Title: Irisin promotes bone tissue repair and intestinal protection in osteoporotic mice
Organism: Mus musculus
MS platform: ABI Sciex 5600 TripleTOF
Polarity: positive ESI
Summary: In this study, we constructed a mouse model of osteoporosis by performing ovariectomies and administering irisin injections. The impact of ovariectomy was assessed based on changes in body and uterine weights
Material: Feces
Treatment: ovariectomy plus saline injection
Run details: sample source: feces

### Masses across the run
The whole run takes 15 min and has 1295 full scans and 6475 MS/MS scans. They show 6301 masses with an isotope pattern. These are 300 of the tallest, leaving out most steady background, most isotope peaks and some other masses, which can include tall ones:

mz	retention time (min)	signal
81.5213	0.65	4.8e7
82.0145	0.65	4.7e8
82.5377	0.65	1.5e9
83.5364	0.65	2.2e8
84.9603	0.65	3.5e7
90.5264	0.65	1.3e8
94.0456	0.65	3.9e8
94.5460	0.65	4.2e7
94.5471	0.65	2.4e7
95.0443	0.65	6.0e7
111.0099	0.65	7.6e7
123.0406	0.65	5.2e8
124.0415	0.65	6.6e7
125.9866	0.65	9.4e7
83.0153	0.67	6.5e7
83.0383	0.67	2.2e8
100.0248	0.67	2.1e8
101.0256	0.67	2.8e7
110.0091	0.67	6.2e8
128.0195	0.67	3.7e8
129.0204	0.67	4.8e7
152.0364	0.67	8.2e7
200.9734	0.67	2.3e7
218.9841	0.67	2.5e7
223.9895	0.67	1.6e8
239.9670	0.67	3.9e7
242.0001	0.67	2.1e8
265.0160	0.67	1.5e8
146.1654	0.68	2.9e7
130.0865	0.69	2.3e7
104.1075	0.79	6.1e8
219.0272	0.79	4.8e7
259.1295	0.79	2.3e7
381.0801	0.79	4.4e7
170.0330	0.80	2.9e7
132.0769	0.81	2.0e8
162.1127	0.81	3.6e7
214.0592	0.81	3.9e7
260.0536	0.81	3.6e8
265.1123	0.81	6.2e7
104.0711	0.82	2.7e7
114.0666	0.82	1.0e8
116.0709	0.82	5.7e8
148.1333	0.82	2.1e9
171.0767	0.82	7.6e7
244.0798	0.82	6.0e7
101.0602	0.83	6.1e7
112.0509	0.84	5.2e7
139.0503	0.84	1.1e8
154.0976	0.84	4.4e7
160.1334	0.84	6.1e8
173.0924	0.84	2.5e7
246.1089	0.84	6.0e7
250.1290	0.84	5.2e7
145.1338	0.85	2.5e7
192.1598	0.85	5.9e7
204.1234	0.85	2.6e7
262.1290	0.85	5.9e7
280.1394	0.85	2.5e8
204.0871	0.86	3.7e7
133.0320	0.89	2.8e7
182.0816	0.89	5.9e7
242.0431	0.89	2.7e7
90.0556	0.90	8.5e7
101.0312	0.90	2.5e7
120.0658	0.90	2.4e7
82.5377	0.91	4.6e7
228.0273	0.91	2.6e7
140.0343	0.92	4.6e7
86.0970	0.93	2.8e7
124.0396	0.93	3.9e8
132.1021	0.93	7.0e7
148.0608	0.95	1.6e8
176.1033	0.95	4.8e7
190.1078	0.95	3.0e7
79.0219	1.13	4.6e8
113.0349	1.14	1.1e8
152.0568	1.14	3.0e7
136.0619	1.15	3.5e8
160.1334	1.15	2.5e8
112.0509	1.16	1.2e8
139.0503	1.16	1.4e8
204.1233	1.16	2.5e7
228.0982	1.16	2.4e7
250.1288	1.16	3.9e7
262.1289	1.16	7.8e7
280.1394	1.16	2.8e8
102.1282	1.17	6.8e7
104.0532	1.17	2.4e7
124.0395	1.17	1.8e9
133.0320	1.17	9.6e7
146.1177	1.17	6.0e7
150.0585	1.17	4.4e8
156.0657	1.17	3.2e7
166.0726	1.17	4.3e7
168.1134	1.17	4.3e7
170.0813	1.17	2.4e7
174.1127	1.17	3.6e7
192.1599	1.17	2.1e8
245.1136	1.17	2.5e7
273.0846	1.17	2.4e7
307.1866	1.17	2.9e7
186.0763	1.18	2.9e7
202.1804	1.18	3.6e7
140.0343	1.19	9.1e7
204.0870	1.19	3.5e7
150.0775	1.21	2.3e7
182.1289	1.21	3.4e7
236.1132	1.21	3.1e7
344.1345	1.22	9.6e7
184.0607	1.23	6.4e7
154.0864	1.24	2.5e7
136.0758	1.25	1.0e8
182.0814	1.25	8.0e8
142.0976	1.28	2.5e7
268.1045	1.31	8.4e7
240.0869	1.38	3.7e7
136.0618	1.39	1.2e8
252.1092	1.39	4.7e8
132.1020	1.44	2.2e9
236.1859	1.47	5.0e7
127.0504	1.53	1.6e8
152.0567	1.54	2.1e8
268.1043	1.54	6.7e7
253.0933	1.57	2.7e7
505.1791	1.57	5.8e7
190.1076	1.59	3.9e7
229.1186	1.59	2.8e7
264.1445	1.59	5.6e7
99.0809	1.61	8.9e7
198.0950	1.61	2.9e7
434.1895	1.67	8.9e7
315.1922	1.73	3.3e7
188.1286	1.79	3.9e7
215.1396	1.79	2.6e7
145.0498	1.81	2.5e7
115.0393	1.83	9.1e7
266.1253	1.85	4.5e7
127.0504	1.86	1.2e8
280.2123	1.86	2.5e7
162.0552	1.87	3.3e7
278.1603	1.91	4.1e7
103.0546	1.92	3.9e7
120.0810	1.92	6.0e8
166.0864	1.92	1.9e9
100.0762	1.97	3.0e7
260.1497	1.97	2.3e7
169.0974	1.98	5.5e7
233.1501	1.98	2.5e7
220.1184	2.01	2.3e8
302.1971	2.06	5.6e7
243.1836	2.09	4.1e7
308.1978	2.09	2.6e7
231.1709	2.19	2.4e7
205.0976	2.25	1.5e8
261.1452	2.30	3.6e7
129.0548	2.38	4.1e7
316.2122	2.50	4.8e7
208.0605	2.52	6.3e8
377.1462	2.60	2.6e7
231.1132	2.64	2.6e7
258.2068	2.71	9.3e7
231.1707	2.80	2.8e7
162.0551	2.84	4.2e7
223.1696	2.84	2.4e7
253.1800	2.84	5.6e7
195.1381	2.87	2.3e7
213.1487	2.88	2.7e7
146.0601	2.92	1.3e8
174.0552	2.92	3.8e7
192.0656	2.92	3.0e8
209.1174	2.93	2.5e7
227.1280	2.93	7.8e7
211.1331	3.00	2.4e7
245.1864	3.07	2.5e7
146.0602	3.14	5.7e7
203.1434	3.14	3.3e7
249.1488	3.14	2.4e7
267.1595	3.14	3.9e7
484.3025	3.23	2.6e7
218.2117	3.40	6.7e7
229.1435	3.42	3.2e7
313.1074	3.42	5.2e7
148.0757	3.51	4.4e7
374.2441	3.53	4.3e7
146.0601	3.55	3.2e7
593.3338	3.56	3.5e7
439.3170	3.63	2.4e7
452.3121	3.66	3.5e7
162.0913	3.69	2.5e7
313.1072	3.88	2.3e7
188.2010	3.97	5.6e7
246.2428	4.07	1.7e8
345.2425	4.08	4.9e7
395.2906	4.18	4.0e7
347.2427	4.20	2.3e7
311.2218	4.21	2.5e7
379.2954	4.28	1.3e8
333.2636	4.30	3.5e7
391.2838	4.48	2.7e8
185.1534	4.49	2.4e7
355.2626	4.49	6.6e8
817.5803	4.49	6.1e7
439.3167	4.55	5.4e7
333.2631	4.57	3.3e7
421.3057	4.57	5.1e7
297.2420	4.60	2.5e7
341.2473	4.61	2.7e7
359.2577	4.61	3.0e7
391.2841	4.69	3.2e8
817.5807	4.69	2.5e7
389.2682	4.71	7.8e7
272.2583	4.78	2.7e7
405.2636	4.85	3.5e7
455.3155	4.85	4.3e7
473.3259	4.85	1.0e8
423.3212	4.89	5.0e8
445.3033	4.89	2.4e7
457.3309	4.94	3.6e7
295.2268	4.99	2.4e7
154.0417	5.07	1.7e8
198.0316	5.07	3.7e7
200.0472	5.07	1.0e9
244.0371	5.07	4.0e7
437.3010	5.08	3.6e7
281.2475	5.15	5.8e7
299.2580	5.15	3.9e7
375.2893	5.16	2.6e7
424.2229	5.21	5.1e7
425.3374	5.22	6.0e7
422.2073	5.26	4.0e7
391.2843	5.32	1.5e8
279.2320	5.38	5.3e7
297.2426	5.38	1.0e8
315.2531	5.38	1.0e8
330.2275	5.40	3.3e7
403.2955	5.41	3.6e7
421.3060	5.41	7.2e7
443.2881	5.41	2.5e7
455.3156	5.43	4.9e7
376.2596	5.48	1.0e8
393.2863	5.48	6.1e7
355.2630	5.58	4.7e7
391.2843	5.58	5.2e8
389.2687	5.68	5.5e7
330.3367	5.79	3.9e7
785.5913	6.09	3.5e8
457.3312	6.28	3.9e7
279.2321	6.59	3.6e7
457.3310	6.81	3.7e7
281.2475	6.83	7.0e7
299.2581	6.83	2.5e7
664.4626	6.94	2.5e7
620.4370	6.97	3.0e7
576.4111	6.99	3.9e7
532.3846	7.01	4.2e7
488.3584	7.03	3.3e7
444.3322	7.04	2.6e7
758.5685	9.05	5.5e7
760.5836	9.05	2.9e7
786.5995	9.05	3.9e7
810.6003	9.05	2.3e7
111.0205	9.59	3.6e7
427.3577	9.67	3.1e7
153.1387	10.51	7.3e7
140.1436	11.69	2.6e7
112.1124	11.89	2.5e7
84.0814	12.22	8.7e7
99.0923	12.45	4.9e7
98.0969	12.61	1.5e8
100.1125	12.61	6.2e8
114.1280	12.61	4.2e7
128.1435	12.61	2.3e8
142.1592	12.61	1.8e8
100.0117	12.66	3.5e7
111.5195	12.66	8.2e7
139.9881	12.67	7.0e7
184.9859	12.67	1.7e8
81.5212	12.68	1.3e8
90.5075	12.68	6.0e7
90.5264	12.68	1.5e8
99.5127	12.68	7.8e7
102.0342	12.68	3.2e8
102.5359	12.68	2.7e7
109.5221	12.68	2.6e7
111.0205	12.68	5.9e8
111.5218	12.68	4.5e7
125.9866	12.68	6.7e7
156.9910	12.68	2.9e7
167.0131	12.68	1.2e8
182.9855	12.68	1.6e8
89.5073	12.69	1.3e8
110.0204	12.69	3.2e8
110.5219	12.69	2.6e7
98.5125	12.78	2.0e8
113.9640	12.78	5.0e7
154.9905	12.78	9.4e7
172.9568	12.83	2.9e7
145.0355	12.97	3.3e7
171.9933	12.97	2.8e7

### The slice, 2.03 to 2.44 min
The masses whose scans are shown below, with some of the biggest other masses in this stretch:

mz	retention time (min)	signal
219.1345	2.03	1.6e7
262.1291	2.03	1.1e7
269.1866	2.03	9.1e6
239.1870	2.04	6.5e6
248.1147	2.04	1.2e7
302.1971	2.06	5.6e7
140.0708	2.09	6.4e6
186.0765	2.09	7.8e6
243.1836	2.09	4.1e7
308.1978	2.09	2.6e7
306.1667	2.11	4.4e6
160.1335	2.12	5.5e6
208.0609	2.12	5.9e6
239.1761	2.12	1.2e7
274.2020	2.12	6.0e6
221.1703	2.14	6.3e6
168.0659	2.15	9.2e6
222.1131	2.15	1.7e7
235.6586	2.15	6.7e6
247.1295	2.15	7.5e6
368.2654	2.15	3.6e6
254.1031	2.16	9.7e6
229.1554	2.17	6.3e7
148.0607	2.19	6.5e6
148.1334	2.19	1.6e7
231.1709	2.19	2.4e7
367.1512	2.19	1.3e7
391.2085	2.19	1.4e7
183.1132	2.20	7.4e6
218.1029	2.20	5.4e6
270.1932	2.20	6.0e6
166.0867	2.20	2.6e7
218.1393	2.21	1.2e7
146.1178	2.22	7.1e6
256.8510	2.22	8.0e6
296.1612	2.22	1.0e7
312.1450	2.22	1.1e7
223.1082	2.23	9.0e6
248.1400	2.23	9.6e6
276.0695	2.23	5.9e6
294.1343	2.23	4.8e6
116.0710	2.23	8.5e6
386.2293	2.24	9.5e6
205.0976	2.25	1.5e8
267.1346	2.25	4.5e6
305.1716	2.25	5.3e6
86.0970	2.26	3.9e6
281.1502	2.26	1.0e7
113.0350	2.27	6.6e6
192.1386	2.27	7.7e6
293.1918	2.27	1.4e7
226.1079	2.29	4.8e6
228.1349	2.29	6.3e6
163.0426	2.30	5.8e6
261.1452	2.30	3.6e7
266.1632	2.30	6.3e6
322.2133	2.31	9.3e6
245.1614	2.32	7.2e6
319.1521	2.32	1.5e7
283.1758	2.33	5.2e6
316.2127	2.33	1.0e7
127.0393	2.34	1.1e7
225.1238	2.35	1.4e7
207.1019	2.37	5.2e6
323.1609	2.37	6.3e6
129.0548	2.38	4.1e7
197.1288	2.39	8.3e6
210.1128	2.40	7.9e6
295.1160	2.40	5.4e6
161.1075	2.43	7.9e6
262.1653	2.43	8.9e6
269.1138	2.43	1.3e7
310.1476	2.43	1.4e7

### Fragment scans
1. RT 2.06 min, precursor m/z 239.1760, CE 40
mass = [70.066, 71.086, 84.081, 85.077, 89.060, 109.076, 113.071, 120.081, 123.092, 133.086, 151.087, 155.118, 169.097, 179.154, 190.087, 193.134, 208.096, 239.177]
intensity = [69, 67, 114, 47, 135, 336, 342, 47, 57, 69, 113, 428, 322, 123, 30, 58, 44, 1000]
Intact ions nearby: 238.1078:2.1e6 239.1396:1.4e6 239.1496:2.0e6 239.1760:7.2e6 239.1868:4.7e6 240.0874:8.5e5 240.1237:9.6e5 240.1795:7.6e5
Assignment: Fragments with one fitting formula: 123.092 C7H11N2+, 120.081 C8H10N+, 113.071 C5H9N2O+, 109.076 C6H9N2+, 89.060 C4H9O2+, 85.077 C4H9N2+, 84.081 C5H10N+, 71.086 C5H11+, 70.066 C4H8N+. Commonly read as 89.060 (polyethylene glycol unit), 84.081 (lysine or pipecolate immonium), 70.066 (proline immonium), though other structures fit. The spectrum may be mixed.

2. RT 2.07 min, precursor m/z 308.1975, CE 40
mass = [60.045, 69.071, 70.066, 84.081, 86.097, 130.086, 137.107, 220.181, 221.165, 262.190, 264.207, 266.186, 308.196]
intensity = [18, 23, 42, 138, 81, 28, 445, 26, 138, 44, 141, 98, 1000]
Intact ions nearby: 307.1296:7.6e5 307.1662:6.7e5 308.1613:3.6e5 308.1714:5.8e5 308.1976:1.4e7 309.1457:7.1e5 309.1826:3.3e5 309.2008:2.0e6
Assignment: Composition C16H26N3O3+; not identified further. Class: Carboxylic acids and derivatives. This scan alone may not settle the call.
Fragment ions: 308.196 = precursor | 266.186 = C14H24N3O2+ (loss of C2H2O) | 221.165 = C13H21N2O+ (loss of C3H5NO2) | 220.181 = C13H22N3+ (loss of C3H4O3) | 137.107 = C8H13N2+ | 130.086 = C6H12NO2+ | 86.097 = C5H12N+ | 84.081 = C5H10N+ | 70.066 = C4H8N+ | 69.071 = C5H9+ | 60.045 = C2H6NO+

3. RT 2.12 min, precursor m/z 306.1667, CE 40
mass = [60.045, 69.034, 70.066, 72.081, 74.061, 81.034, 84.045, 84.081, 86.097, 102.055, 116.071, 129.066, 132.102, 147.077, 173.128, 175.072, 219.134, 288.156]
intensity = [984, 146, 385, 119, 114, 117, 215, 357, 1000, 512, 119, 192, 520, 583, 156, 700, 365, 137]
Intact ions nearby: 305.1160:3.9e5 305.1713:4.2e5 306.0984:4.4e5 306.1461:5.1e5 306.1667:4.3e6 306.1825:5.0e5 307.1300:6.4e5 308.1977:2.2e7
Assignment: [M+H]+ of C12H23N3O6; a weak lead is Ser-Ser-Ile, CCC(C)C(NC(=O)C(CO)NC(=O)C(N)CO)C(=O)O or something close to it. Class: Polypeptides.
Fragment ions: 288.156 = C12H22N3O5+ (loss of H2O) | 219.134 = C9H19N2O4+ (loss of C3H5NO2) | 175.072 = C6H11N2O4+ | 173.128 = C8H17N2O2+ | 147.077 = C5H11N2O3+ | 132.102 = C6H14NO2+ | 129.066 = C5H9N2O2+ | 116.071 = C5H10NO2+ | 102.055 = C4H8NO2+ | 86.097 = C5H12N+ | 84.081 = C5H10N+ | 84.045 = C4H6NO+ | 81.034 = C5H5O+ | 74.061 = C3H8NO+ | 72.081 = C4H10N+ | 70.066 = C4H8N+ | 69.034 = C4H5O+ | 60.045 = C2H6NO+

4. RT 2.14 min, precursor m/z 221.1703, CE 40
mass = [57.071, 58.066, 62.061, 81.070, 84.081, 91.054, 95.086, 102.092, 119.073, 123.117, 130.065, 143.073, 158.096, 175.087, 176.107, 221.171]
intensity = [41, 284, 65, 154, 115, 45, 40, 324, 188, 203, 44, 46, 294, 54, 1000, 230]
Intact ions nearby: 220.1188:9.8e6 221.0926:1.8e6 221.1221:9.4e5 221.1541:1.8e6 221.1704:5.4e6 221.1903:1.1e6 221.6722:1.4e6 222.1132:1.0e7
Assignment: Fragments with one fitting formula: 102.092 C5H12NO+, 62.061 C2H8NO+, 58.066 C3H8N+. The spectrum may be mixed.

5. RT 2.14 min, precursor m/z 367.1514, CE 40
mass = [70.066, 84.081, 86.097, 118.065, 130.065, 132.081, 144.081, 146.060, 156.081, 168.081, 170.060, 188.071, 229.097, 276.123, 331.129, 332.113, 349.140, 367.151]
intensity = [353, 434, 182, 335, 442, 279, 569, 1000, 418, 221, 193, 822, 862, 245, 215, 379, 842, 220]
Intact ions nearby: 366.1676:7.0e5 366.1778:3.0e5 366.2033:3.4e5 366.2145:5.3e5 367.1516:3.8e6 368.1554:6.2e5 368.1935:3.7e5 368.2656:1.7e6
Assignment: Tentatively 1-beta-D-Glucopyranosyl-L-tryptophan, NC(Cc1cn(C2OC(CO)C(O)C(O)C2O)c2ccccc12)C(=O)O (C17H22N2O7, [M+H]+). Class: Nucleoside and nucleotide analogues.
Structure candidates for C17H22N2O7 [M+H]+, most likely first: 1-beta-D-Glucopyranosyl-L-tryptophan, NC(Cc1cn(C2OC(CO)C(O)C(O)C2O)c2ccccc12)C(=O)O (0.68) | Tryptophan 2-C-mannoside, NC(Cc1c(C2OC(CO)C(O)C(O)C2O)[nH]c2ccccc12)C(=O)O (0.09) | other (0.23)
Fragment ions: 367.151 = precursor | 349.140 = C17H21N2O6+ (loss of H2O) | 332.113 = C17H18NO6+ (loss of H2O + NH3) | 331.129 = C17H19N2O5+ (loss of 2 H2O) | 276.123 = C15H18NO4+ (loss of C2H5NO3) | 188.071 = C11H10NO2+ | 170.060 = C11H8NO+ | 168.081 = C12H10N+ | 156.081 = C11H10N+ | 146.060 = C9H8NO+ | 144.081 = C10H10N+ | 132.081 = C9H10N+ | 130.065 = C9H8N+ | 118.065 = C8H8N+ | 86.097 = C5H12N+ | 84.081 = C5H10N+ | 70.066 = C4H8N+

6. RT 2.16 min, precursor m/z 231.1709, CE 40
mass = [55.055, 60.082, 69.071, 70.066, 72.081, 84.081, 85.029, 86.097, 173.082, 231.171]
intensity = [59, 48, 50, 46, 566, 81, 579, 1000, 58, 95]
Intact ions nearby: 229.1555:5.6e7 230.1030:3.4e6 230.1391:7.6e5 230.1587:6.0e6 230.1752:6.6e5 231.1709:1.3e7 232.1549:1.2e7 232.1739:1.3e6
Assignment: [M+H]+ of C11H22N2O3; a weak lead is ValylIsoleucine, CCC(C)C(NC(=O)C(N)C(C)C)C(=O)O or something close to it. Class: Carboxylic acids and derivatives.
Fragment ions: 231.171 = precursor | 86.097 = C5H12N+ | 85.029 = C4H5O2+ | 84.081 = C5H10N+ | 72.081 = C4H10N+ | 70.066 = C4H8N+ | 69.071 = C5H9+ | 60.082 = C3H10N+ | 55.055 = C4H7+

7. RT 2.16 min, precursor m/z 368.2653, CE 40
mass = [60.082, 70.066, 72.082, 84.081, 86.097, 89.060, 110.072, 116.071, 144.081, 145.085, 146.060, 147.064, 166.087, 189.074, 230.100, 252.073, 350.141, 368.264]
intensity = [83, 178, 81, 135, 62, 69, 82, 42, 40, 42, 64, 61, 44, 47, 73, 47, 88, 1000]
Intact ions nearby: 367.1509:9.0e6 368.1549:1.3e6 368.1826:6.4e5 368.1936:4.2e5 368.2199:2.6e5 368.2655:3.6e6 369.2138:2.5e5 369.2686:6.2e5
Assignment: Fragments with one fitting formula: 144.081 C10H10N+, 116.071 C5H10NO2+, 110.072 C5H8N3+, 89.060 C4H9O2+, 86.097 C5H12N+, 84.081 C5H10N+, 72.082 C4H10N+, 70.066 C4H8N+, 60.082 C3H10N+. Commonly read as 110.072 (histidine immonium), 89.060 (polyethylene glycol unit), 86.097 (leucine or isoleucine immonium), though other structures fit.

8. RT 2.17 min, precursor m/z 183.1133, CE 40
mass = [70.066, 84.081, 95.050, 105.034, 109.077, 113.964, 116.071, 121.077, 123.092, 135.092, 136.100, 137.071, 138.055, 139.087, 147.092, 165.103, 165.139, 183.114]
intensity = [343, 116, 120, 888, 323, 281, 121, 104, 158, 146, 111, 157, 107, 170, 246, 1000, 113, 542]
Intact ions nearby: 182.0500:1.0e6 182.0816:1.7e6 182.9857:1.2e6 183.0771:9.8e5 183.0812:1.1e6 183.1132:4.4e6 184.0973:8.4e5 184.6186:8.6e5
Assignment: Ion formula probably C9H15N2O2+. Another ion of the same compound would help confirm this. The spectrum may be mixed.
Fragment ions: 183.114 = precursor | 165.103 = C9H13N2O+ (loss of H2O) | 147.092 = C9H11N2+ (loss of 2 H2O) | 139.087 = C7H11N2O+ (loss of C2H4O) | 138.055 = C7H8NO2+ (loss of C2H7N) | 137.071 = C7H9N2O+ (loss of C2H6O) | 136.100 = C8H12N2+• | 135.092 = C8H11N2+ (loss of CH4O2) | 123.092 = C7H11N2+ (loss of C2H4O2) | 121.077 = C7H9N2+ (loss of C2H6O2) | 116.071 = C5H10NO2+ (loss of C4H5N) | 109.077 = C6H9N2+ (loss of C3H6O2) | 105.034 = C7H5O+ | 95.050 = C6H7O+ (loss of C3H8N2O) | 84.081 = C5H10N+ (loss of C4H5NO2) | 70.066 = C4H8N+

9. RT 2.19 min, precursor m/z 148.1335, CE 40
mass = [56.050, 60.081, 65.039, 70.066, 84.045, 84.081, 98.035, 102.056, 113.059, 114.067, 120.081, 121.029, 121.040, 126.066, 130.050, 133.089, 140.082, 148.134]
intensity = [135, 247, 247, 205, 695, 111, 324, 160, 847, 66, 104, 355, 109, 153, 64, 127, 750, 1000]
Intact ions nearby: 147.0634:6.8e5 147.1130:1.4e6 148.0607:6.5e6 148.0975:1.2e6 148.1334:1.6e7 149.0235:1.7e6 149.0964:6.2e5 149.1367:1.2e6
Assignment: Ion formula probably C7H18NO2+. Some main peaks are unassigned, so the spectrum may be mixed.

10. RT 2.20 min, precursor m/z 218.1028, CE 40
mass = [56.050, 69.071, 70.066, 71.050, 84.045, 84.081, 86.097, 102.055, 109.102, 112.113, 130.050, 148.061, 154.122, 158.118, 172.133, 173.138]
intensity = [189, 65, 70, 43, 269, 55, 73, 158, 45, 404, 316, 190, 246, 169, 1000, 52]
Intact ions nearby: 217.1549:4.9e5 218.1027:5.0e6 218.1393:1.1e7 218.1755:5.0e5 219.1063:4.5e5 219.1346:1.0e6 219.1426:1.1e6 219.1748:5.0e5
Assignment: Composition C9H16NO5+; not identified further. Class: Carboxylic acids and derivatives. The spectrum may be mixed.
Fragment ions: 148.061 = C5H10NO4+ (loss of C4H6O) | 130.050 = C5H8NO3+ (loss of C4H8O2) | 112.113 = C7H14N+ | 109.102 = C8H13+ | 102.055 = C4H8NO2+ | 86.097 = C5H12N+ | 84.081 = C5H10N+ | 84.045 = C4H6NO+ | 71.050 = C4H7O+ | 70.066 = C4H8N+ | 69.071 = C5H9+ | 56.050 = C3H6N+

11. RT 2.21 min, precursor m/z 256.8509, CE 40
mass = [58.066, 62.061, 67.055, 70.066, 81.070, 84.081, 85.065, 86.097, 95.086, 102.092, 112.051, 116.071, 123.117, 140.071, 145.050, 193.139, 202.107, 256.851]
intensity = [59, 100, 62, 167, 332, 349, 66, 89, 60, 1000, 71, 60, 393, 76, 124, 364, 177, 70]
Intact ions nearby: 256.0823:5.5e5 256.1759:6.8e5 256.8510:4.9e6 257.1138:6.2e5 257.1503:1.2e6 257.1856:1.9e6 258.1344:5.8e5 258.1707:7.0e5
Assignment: Unassigned. The spectrum may be mixed.

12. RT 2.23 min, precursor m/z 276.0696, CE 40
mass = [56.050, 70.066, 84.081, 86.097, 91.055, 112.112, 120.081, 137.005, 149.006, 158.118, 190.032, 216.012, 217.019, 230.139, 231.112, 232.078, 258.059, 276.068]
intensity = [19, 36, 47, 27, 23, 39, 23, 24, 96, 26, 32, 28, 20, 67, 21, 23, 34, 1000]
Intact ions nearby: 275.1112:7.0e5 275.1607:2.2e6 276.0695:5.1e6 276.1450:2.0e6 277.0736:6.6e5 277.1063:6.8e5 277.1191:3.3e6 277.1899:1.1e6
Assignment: Fragments with one fitting formula: 120.081 C8H10N+, 91.055 C7H7+, 70.066 C4H8N+, 56.050 C3H6N+. Commonly read as 120.081 (phenylalanine immonium), 91.055 (benzyl or tropylium), 70.066 (proline immonium), though other structures fit.

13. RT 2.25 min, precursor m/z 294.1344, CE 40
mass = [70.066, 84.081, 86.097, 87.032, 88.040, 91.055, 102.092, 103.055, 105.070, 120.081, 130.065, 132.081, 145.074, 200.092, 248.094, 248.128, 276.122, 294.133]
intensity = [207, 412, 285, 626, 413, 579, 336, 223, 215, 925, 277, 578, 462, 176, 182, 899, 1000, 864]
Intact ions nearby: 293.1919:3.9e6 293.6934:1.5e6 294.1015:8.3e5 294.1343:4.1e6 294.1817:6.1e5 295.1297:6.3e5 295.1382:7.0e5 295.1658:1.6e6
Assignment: Mass differences fit C6H10O5 to 132.081, C8H13NO5 to 91.055. Fragments with one fitting formula: 132.081 C9H10N+, 130.065 C9H8N+, 120.081 C8H10N+, 105.070 C8H9+, 103.055 C8H7+, 102.092 C5H12NO+, 91.055 C7H7+, 88.040 C3H6NO2+, 86.097 C5H12N+, 84.081 C5H10N+, 70.066 C4H8N+. Commonly read as 130.065 (indole methylene), 120.081 (phenylalanine immonium), 91.055 (benzyl or tropylium), though other structures fit. The spectrum may be mixed.

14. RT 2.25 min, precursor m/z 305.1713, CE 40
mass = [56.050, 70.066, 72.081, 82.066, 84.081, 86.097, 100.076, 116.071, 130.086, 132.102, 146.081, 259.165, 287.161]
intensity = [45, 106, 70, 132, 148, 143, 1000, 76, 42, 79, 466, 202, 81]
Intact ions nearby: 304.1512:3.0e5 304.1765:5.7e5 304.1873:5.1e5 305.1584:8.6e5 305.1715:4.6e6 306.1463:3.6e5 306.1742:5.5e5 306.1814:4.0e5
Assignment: Ion C13H25N2O6+, likely [M+H]+ of C13H24N2O6; structure open. Class: Carboxylic acids and derivatives.
Structure candidates for C13H24N2O6 [M+H]+, most likely first: CCC(C)C(NC(=O)C(NC(C)C(=O)O)C(C)O)C(=O)O (in silico) (0.05) | CCC(C)C(NC(=O)C(C)NC(C(=O)O)C(C)O)C(=O)O (in silico) (0.05) | other (0.90)
Fragment ions: 287.161 = C13H23N2O5+ (loss of H2O) | 259.165 = C12H23N2O4+ (loss of CH2O2) | 146.081 = C6H12NO3+ | 132.102 = C6H14NO2+ | 130.086 = C6H12NO2+ | 116.071 = C5H10NO2+ | 100.076 = C5H10NO+ | 86.097 = C5H12N+ | 84.081 = C5H10N+ | 82.066 = C5H8N+ | 72.081 = C4H10N+ | 70.066 = C4H8N+ | 56.050 = C3H6N+

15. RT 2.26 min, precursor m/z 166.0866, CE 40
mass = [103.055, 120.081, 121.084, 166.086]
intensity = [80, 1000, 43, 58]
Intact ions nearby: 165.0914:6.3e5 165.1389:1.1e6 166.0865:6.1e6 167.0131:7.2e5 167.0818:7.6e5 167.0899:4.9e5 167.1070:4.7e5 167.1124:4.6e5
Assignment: Putatively Phenylalanine (C9H11NO2, [M+H]+): NC(Cc1ccccc1)C(=O)O. (Organic acids and derivatives / Carboxylic acids and derivatives).
Fragment ions: 166.086 = precursor | 120.081 = C8H10N+ (loss of CH2O2) | 103.055 = C8H7+ (loss of CH5NO2)

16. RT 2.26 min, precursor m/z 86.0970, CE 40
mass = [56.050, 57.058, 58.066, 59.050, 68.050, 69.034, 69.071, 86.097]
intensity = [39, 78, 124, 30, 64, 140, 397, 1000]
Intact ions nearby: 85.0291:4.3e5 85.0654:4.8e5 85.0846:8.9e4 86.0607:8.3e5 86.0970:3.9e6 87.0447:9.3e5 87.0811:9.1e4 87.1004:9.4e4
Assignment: Ion C5H12N+, likely [M+H]+ of C5H11N; structure open.
Structure candidates for C5H11N [M+H]+, most likely first: pentan-2-imine, CCCC(C)=N (0.15) | Piperidine, C1CCNCC1 (0.10) | other (0.75)
Fragment ions: 86.097 = precursor | 69.071 = C5H9+ (loss of NH3) | 58.066 = C3H8N+ (loss of C2H4) | 56.050 = C3H6N+ (loss of C2H6)

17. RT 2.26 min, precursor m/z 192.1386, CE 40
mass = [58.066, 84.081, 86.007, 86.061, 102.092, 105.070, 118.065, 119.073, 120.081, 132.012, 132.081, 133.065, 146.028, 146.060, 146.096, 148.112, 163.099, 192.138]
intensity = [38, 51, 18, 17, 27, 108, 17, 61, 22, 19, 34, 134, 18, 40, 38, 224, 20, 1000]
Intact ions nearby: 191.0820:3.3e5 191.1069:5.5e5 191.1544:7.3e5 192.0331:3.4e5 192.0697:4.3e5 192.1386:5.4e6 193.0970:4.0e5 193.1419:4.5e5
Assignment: Composition C12H18NO+; not identified further.
Fragment ions: 192.138 = precursor | 148.112 = C10H14N+ (loss of C2H4O) | 146.096 = C10H12N+ (loss of C2H6O) | 133.065 = C9H9O+ (loss of C3H9N) | 132.081 = C9H10N+ (loss of C3H8O) | 120.081 = C8H10N+ (loss of C4H8O) | 119.073 = C8H9N+• | 118.065 = C8H8N+ (loss of C4H10O) | 105.070 = C8H9+ (loss of C4H9NO) | 102.092 = C5H12NO+ (loss of C7H6) | 86.061 = C4H8NO+ | 84.081 = C5H10N+ | 58.066 = C3H8N+

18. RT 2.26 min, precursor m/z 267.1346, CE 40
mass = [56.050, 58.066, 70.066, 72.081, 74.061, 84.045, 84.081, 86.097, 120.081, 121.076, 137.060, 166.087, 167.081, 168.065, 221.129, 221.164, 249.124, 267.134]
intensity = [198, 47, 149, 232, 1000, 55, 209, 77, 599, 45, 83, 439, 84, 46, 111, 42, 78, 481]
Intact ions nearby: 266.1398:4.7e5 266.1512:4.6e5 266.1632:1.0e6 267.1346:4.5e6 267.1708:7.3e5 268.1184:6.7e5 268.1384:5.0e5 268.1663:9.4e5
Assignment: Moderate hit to H-Thr-Phe-OH, CC(O)C(N)C(=O)NC(Cc1ccccc1)C(=O)O; C13H18N2O4 as [M+H]+. The formula is firmer than the structure. (Carboxylic acids and derivatives).
Fragment ions: 267.134 = precursor | 249.124 = C13H17N2O3+ (loss of H2O) | 221.129 = C12H17N2O2+ (loss of CH2O2) | 166.087 = C9H12NO2+ | 137.060 = C8H9O2+ | 120.081 = C8H10N+ | 86.097 = C5H12N+ | 84.081 = C5H10N+ | 84.045 = C4H6NO+ | 74.061 = C3H8NO+ | 72.081 = C4H10N+ | 70.066 = C4H8N+ | 58.066 = C3H8N+ | 56.050 = C3H6N+

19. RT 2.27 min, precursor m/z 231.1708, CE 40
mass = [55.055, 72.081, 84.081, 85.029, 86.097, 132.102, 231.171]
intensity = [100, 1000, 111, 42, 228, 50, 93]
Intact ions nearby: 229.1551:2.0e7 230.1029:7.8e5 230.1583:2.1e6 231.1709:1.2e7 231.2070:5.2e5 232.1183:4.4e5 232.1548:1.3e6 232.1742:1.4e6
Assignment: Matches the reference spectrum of ValylIsoleucine. Formula C11H22N2O3, ion [M+H]+, structure CCC(C)C(NC(=O)C(N)C(C)C)C(=O)O. No standard was run, so an isomer is possible. Compound class: Carboxylic acids and derivatives.
Fragment ions: 231.171 = precursor | 132.102 = C6H14NO2+ (loss of C5H9NO) | 86.097 = C5H12N+ | 84.081 = C5H10N+ | 72.081 = C4H10N+ | 55.055 = C4H7+

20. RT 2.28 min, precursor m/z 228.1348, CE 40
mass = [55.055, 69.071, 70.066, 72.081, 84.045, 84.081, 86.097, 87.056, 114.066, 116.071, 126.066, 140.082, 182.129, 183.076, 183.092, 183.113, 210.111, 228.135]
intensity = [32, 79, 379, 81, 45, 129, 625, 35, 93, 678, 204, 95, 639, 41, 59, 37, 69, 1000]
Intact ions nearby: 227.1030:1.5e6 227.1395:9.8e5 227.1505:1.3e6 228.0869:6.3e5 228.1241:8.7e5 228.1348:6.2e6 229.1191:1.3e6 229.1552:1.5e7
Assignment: Ion C10H18N3O3+, likely [M+H]+ of C10H17N3O3; structure open.
Structure candidates for C10H17N3O3 [M+H]+, most likely first: CCC(C)C(NC(=O)C=CC(=N)N)C(=O)O (in silico) (0.19) | other (0.81)
Fragment ions: 228.135 = precursor | 183.113 = C9H15N2O2+ (loss of CH3NO) | 183.076 = C8H11N2O3+ (loss of C2H7N) | 182.129 = C9H16N3O+ (loss of CH2O2) | 140.082 = C6H10N3O+ (loss of C4H8O2) | 126.066 = C5H8N3O+ | 116.071 = C5H10NO2+ | 114.066 = C4H8N3O+ | 87.056 = C3H7N2O+ | 86.097 = C5H12N+ | 84.081 = C5H10N+ | 84.045 = C4H6NO+ | 72.081 = C4H10N+ | 70.066 = C4H8N+ | 69.071 = C5H9+ | 55.055 = C4H7+

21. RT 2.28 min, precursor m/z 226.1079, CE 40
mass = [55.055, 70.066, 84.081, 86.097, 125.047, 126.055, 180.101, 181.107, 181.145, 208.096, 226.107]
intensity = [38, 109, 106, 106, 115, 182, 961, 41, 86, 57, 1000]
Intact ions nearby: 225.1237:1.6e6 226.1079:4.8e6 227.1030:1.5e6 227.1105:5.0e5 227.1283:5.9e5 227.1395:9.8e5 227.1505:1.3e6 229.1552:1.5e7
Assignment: Ion C11H16NO4+, likely [M+H]+ of C11H15NO4; structure open.

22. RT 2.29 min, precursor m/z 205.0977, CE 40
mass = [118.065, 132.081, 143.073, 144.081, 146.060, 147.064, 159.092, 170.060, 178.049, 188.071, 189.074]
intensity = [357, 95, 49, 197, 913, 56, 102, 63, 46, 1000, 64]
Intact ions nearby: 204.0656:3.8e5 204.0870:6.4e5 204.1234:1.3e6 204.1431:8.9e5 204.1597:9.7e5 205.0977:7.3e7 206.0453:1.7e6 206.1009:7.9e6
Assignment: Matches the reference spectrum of Tryptophan. Formula C11H12N2O2, ion [M+H]+, structure NC(Cc1c[nH]c2ccccc12)C(=O)O. Class: Indoles and derivatives.
Fragment ions: 188.071 = C11H10NO2+ (loss of NH3) | 170.060 = C11H8NO+ (loss of H2O + NH3) | 159.092 = C10H11N2+ tryptophan immonium | 146.060 = C9H8NO+ (loss of C2H5NO) | 144.081 = C10H10N+ (loss of CH3NO2) | 132.081 = C9H10N+ from *Cc1c[nH]c2ccccc12 | 118.065 = C8H8N+ from *c1c[nH]c2ccccc12

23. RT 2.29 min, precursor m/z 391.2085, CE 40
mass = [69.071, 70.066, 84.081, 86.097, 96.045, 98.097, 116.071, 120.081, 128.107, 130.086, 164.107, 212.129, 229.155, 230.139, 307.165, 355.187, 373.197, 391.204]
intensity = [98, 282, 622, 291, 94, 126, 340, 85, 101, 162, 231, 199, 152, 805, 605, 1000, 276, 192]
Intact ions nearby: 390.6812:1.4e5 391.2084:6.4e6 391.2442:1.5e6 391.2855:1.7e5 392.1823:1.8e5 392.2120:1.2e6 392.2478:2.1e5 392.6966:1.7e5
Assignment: Ion C17H31N2O8+, likely [M+H]+ of C17H30N2O8; structure open. Class: Carboxylic acids and derivatives. This scan alone may not settle the call.
Structure candidates for C17H30N2O8 [M+H]+, most likely first: CC(C)CC(NCC(=O)C(O)C(O)C(O)CO)C(=O)N1CCCC1C(=O)O (in silico) (0.13) | other (0.87)
Fragment ions: 391.204 = precursor | 373.197 = C17H29N2O7+ (loss of H2O) | 355.187 = C17H27N2O6+ (loss of 2 H2O) | 307.165 = C16H23N2O4+ | 230.139 = C11H20NO4+ | 229.155 = C11H21N2O3+ | 212.129 = C11H18NO3+ | 164.107 = C10H14NO+ | 130.086 = C6H12NO2+ | 128.107 = C7H14NO+ | 120.081 = C8H10N+ | 116.071 = C5H10NO2+ | 98.097 = C6H12N+ | 96.045 = C5H6NO+ | 86.097 = C5H12N+ | 84.081 = C5H10N+ | 70.066 = C4H8N+ | 69.071 = C5H9+

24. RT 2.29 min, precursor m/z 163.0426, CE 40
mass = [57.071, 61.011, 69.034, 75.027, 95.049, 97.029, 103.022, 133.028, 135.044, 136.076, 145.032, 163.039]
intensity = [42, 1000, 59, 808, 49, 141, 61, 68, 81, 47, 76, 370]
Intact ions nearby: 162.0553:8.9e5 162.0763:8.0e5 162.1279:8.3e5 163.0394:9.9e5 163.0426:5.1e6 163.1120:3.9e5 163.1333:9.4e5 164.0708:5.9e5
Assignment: Composition C6H11O3S+; not identified further.
Fragment ions: 145.032 = C6H9O2S+ (loss of H2O) | 103.022 = C4H7OS+ (loss of C2H4O2) | 97.029 = C5H5O2+ | 95.049 = C6H7O+ | 75.027 = C3H7S+ (loss of C3H4O3) | 69.034 = C4H5O+ (loss of C2H6O2S) | 61.011 = C2H5S+ | 57.071 = C4H9+

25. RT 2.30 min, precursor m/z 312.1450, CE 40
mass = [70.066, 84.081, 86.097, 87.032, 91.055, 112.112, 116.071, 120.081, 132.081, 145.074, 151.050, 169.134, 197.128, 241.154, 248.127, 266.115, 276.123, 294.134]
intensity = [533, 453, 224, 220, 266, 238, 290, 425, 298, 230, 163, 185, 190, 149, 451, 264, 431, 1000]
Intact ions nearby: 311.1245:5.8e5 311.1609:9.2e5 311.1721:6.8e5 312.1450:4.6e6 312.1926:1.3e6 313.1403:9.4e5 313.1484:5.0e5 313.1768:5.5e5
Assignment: Composition C15H22NO6+; not identified further. Another ion of the same compound would help confirm this.
Fragment ions: 294.134 = C15H20NO5+ (loss of H2O) | 276.123 = C15H18NO4+ (loss of 2 H2O) | 266.115 = C14H18O5+• | 132.081 = C9H10N+ | 120.081 = C8H10N+ | 116.071 = C5H10NO2+ | 112.112 = C7H14N+ | 91.055 = C7H7+ | 86.097 = C5H12N+ | 84.081 = C5H10N+ | 70.066 = C4H8N+

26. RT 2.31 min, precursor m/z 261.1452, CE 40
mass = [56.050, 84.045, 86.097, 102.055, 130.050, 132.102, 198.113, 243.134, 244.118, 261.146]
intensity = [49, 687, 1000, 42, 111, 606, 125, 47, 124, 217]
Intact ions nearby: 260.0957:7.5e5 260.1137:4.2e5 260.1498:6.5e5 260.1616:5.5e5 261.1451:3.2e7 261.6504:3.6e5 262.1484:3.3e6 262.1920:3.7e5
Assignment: Putatively gamma-Glutamylleucine (C11H20N2O5, [M+H]+): CC(C)CC(NC(=O)CCC(N)C(=O)O)C(=O)O Isomers are not excluded. (Organic acids and derivatives / Carboxylic acids and derivatives).
Fragment ions: 261.146 = precursor | 243.134 = C11H19N2O4+ (loss of H2O) | 198.113 = C10H16NO3+ (loss of CH5NO2) | 132.102 = C6H14NO2+ | 130.050 = C5H8NO3+ | 102.055 = C4H8NO2+ | 86.097 = C5H12N+ | 84.045 = C4H6NO+ | 56.050 = C3H6N+

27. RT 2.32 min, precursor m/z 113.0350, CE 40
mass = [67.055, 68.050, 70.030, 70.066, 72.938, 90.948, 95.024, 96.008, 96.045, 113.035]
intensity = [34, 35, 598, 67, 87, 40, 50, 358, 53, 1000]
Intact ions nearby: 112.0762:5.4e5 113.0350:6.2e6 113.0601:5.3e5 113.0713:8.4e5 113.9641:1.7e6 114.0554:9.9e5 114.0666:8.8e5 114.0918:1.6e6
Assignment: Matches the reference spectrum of Uracil. Formula C4H4N2O2, ion [M+H]+, structure O=c1cc[nH]c(=O)[nH]1. (Organoheterocyclic compounds > Diazines).
Fragment ions: 113.035 = precursor | 96.008 = C4H2NO2+ (loss of NH3) | 95.024 = C4H3N2O+ (loss of H2O) | 70.030 = C3H4NO+ (loss of HNCO)

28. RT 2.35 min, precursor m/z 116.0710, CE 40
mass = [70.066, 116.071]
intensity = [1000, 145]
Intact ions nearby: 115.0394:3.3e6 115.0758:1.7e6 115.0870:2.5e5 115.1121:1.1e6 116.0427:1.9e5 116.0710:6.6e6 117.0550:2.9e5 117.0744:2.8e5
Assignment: [M+H]+ of C5H9NO2; a weak lead is Proline, O=C(O)C1CCCN1 or something close to it. Class: Carboxylic acids and derivatives.
Structure candidates for C5H9NO2 [M+H]+, most likely first: Proline, O=C(O)C1CCCN1 (0.34) | other (0.66)
Fragment ions: 116.071 = precursor | 70.066 = C4H8N+ (loss of CH2O2)

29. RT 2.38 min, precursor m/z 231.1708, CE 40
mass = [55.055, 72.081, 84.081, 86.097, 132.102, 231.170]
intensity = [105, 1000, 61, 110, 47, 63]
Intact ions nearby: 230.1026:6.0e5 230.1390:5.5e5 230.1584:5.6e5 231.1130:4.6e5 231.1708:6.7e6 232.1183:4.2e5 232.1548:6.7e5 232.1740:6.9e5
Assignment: Ion C11H23N2O3+, likely [M+H]+ of C11H22N2O3; structure open. Class: Carboxylic acids and derivatives.
Structure candidates for C11H22N2O3 [M+H]+, most likely first: Valylleucine, CC(C)CC(NC(=O)C(N)C(C)C)C(=O)O (0.15) | ValylIsoleucine, CCC(C)C(NC(=O)C(N)C(C)C)C(=O)O (0.09) | other (0.76)
Fragment ions: 231.170 = precursor | 132.102 = C6H14NO2+ (loss of C5H9NO) | 86.097 = C5H12N+ | 84.081 = C5H10N+ | 72.081 = C4H10N+ | 55.055 = C4H7+

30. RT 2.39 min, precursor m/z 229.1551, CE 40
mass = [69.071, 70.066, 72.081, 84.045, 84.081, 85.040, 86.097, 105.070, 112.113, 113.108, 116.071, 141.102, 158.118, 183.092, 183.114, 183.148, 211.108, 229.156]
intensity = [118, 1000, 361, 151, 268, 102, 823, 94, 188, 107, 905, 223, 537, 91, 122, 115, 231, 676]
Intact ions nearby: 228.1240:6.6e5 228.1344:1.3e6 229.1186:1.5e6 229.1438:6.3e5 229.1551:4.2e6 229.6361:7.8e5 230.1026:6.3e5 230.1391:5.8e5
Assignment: Ion C11H21N2O3+, likely [M+H]+ of C11H20N2O3; structure open. Class: Carboxylic acids and derivatives.
Fragment ions: 229.156 = precursor | 183.114 = C9H15N2O2+ (loss of C2H6O) | 158.118 = C8H16NO2+ (loss of C3H5NO) | 141.102 = C7H13N2O+ (loss of C4H8O2) | 116.071 = C5H10NO2+ | 113.108 = C6H13N2+ | 112.113 = C7H14N+ | 105.070 = C8H9+ | 86.097 = C5H12N+ | 85.040 = C3H5N2O+ | 84.081 = C5H10N+ | 84.045 = C4H6NO+ | 72.081 = C4H10N+ | 70.066 = C4H8N+ | 69.071 = C5H9+

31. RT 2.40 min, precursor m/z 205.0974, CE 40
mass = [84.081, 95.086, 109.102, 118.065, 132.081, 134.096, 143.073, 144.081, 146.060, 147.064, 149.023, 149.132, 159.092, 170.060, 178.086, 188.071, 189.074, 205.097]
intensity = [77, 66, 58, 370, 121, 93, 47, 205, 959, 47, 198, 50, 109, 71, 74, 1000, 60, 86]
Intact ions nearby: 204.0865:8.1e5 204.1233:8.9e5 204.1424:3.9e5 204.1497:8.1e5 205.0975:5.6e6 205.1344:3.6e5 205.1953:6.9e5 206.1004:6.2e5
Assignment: [M+H]+ of C11H12N2O2. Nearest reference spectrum Tryptophan, NC(Cc1c[nH]c2ccccc12)C(=O)O; the fit is partial, so an isomer is as likely. Class: Organoheterocyclic compounds / Indoles and derivatives.
Fragment ions: 205.097 = precursor | 188.071 = C11H10NO2+ (loss of NH3) | 170.060 = C11H8NO+ (loss of H2O + NH3) | 159.092 = C10H11N2+ (loss of CH2O2) | 146.060 = C9H8NO+ (loss of C2H5NO) | 144.081 = C10H10N+ (loss of CH3NO2) | 132.081 = C9H10N+ (loss of C2H3NO2) | 118.065 = C8H8N+ (loss of C3H5NO2)

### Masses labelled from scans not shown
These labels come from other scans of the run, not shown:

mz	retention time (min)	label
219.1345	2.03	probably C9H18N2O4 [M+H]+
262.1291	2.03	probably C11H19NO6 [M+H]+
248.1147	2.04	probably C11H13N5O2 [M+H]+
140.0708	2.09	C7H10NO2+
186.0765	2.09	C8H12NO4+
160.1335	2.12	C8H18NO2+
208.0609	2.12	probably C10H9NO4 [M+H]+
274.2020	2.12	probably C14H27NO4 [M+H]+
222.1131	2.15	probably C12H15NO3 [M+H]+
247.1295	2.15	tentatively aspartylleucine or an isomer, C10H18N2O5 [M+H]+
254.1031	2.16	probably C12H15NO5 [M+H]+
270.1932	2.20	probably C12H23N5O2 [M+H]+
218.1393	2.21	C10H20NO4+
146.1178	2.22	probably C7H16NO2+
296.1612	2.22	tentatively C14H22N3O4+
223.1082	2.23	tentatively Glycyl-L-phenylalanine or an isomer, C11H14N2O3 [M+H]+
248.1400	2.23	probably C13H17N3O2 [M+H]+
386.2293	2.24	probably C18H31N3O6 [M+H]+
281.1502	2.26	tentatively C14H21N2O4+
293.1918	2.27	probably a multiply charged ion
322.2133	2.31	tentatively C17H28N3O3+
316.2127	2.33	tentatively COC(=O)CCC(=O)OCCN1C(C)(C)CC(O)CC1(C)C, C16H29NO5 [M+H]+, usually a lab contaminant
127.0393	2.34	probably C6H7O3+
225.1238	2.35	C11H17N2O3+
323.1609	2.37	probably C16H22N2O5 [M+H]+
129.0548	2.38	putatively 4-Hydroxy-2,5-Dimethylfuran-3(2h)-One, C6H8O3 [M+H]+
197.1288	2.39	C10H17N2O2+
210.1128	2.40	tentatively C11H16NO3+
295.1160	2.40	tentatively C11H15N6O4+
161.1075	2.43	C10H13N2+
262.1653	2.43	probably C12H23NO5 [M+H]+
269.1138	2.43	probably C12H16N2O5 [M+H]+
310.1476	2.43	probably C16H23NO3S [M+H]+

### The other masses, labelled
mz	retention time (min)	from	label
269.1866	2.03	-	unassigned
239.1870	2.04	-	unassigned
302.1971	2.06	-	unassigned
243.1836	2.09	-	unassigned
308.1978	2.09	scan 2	probably C16H26N3O3+
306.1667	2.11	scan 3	tentatively Ser-Ser-Ile or an isomer, C12H23N3O6 [M+H]+
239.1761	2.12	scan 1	unassigned
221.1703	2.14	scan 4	unassigned
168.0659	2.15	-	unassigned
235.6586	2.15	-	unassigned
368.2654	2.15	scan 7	unassigned
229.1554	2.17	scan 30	probably C11H20N2O3 [M+H]+
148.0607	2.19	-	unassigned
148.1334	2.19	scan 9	tentatively C7H18NO2+ (the spectrum may be mixed)
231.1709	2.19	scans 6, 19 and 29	putatively ValylIsoleucine or an isomer, C11H22N2O3 [M+H]+
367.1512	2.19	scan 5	tentatively 1-beta-D-Glucopyranosyl-L-tryptophan, C17H22N2O7 [M+H]+
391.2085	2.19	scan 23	probably C17H30N2O8 [M+H]+
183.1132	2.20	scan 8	tentatively C9H15N2O2+ (the spectrum may be mixed)
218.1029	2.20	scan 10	C9H16NO5+ (the spectrum may be mixed)
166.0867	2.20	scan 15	putatively Phenylalanine, C9H11NO2 [M+H]+
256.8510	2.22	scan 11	unassigned
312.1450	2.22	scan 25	probably C15H22NO6+
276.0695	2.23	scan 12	unassigned
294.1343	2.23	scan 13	unassigned
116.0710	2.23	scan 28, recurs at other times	tentatively Proline or an isomer, C5H9NO2 [M+H]+ (perhaps background, or a peak's tail)
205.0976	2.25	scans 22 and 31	putatively Tryptophan, C11H12N2O2 [M+H]+
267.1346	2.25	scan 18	tentatively H-Thr-Phe-OH or an isomer, C13H18N2O4 [M+H]+
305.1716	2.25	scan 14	probably C13H24N2O6 [M+H]+
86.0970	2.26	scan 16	probably C5H11N [M+H]+
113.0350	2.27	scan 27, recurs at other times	putatively Uracil, C4H4N2O2 [M+H]+ (perhaps background, or a peak's tail)
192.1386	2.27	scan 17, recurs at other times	C12H18NO+ (perhaps background, or a peak's tail)
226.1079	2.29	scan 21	probably C11H15NO4 [M+H]+
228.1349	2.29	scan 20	probably C10H17N3O3 [M+H]+
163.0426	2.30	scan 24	C6H11O3S+
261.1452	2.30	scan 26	putatively gamma-Glutamylleucine or an isomer, C11H20N2O5 [M+H]+
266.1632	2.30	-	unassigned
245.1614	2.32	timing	probably [M+NH4]+ of the molecule that gives 228.1349 (C10H17N3O3)
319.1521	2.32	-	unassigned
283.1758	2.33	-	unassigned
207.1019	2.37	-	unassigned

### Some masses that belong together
- At 2.29 min, 2 masses probably come from one molecule, C10H17N3O3: 228.1349 [M+H]+ and 245.1614 [M+NH4]+.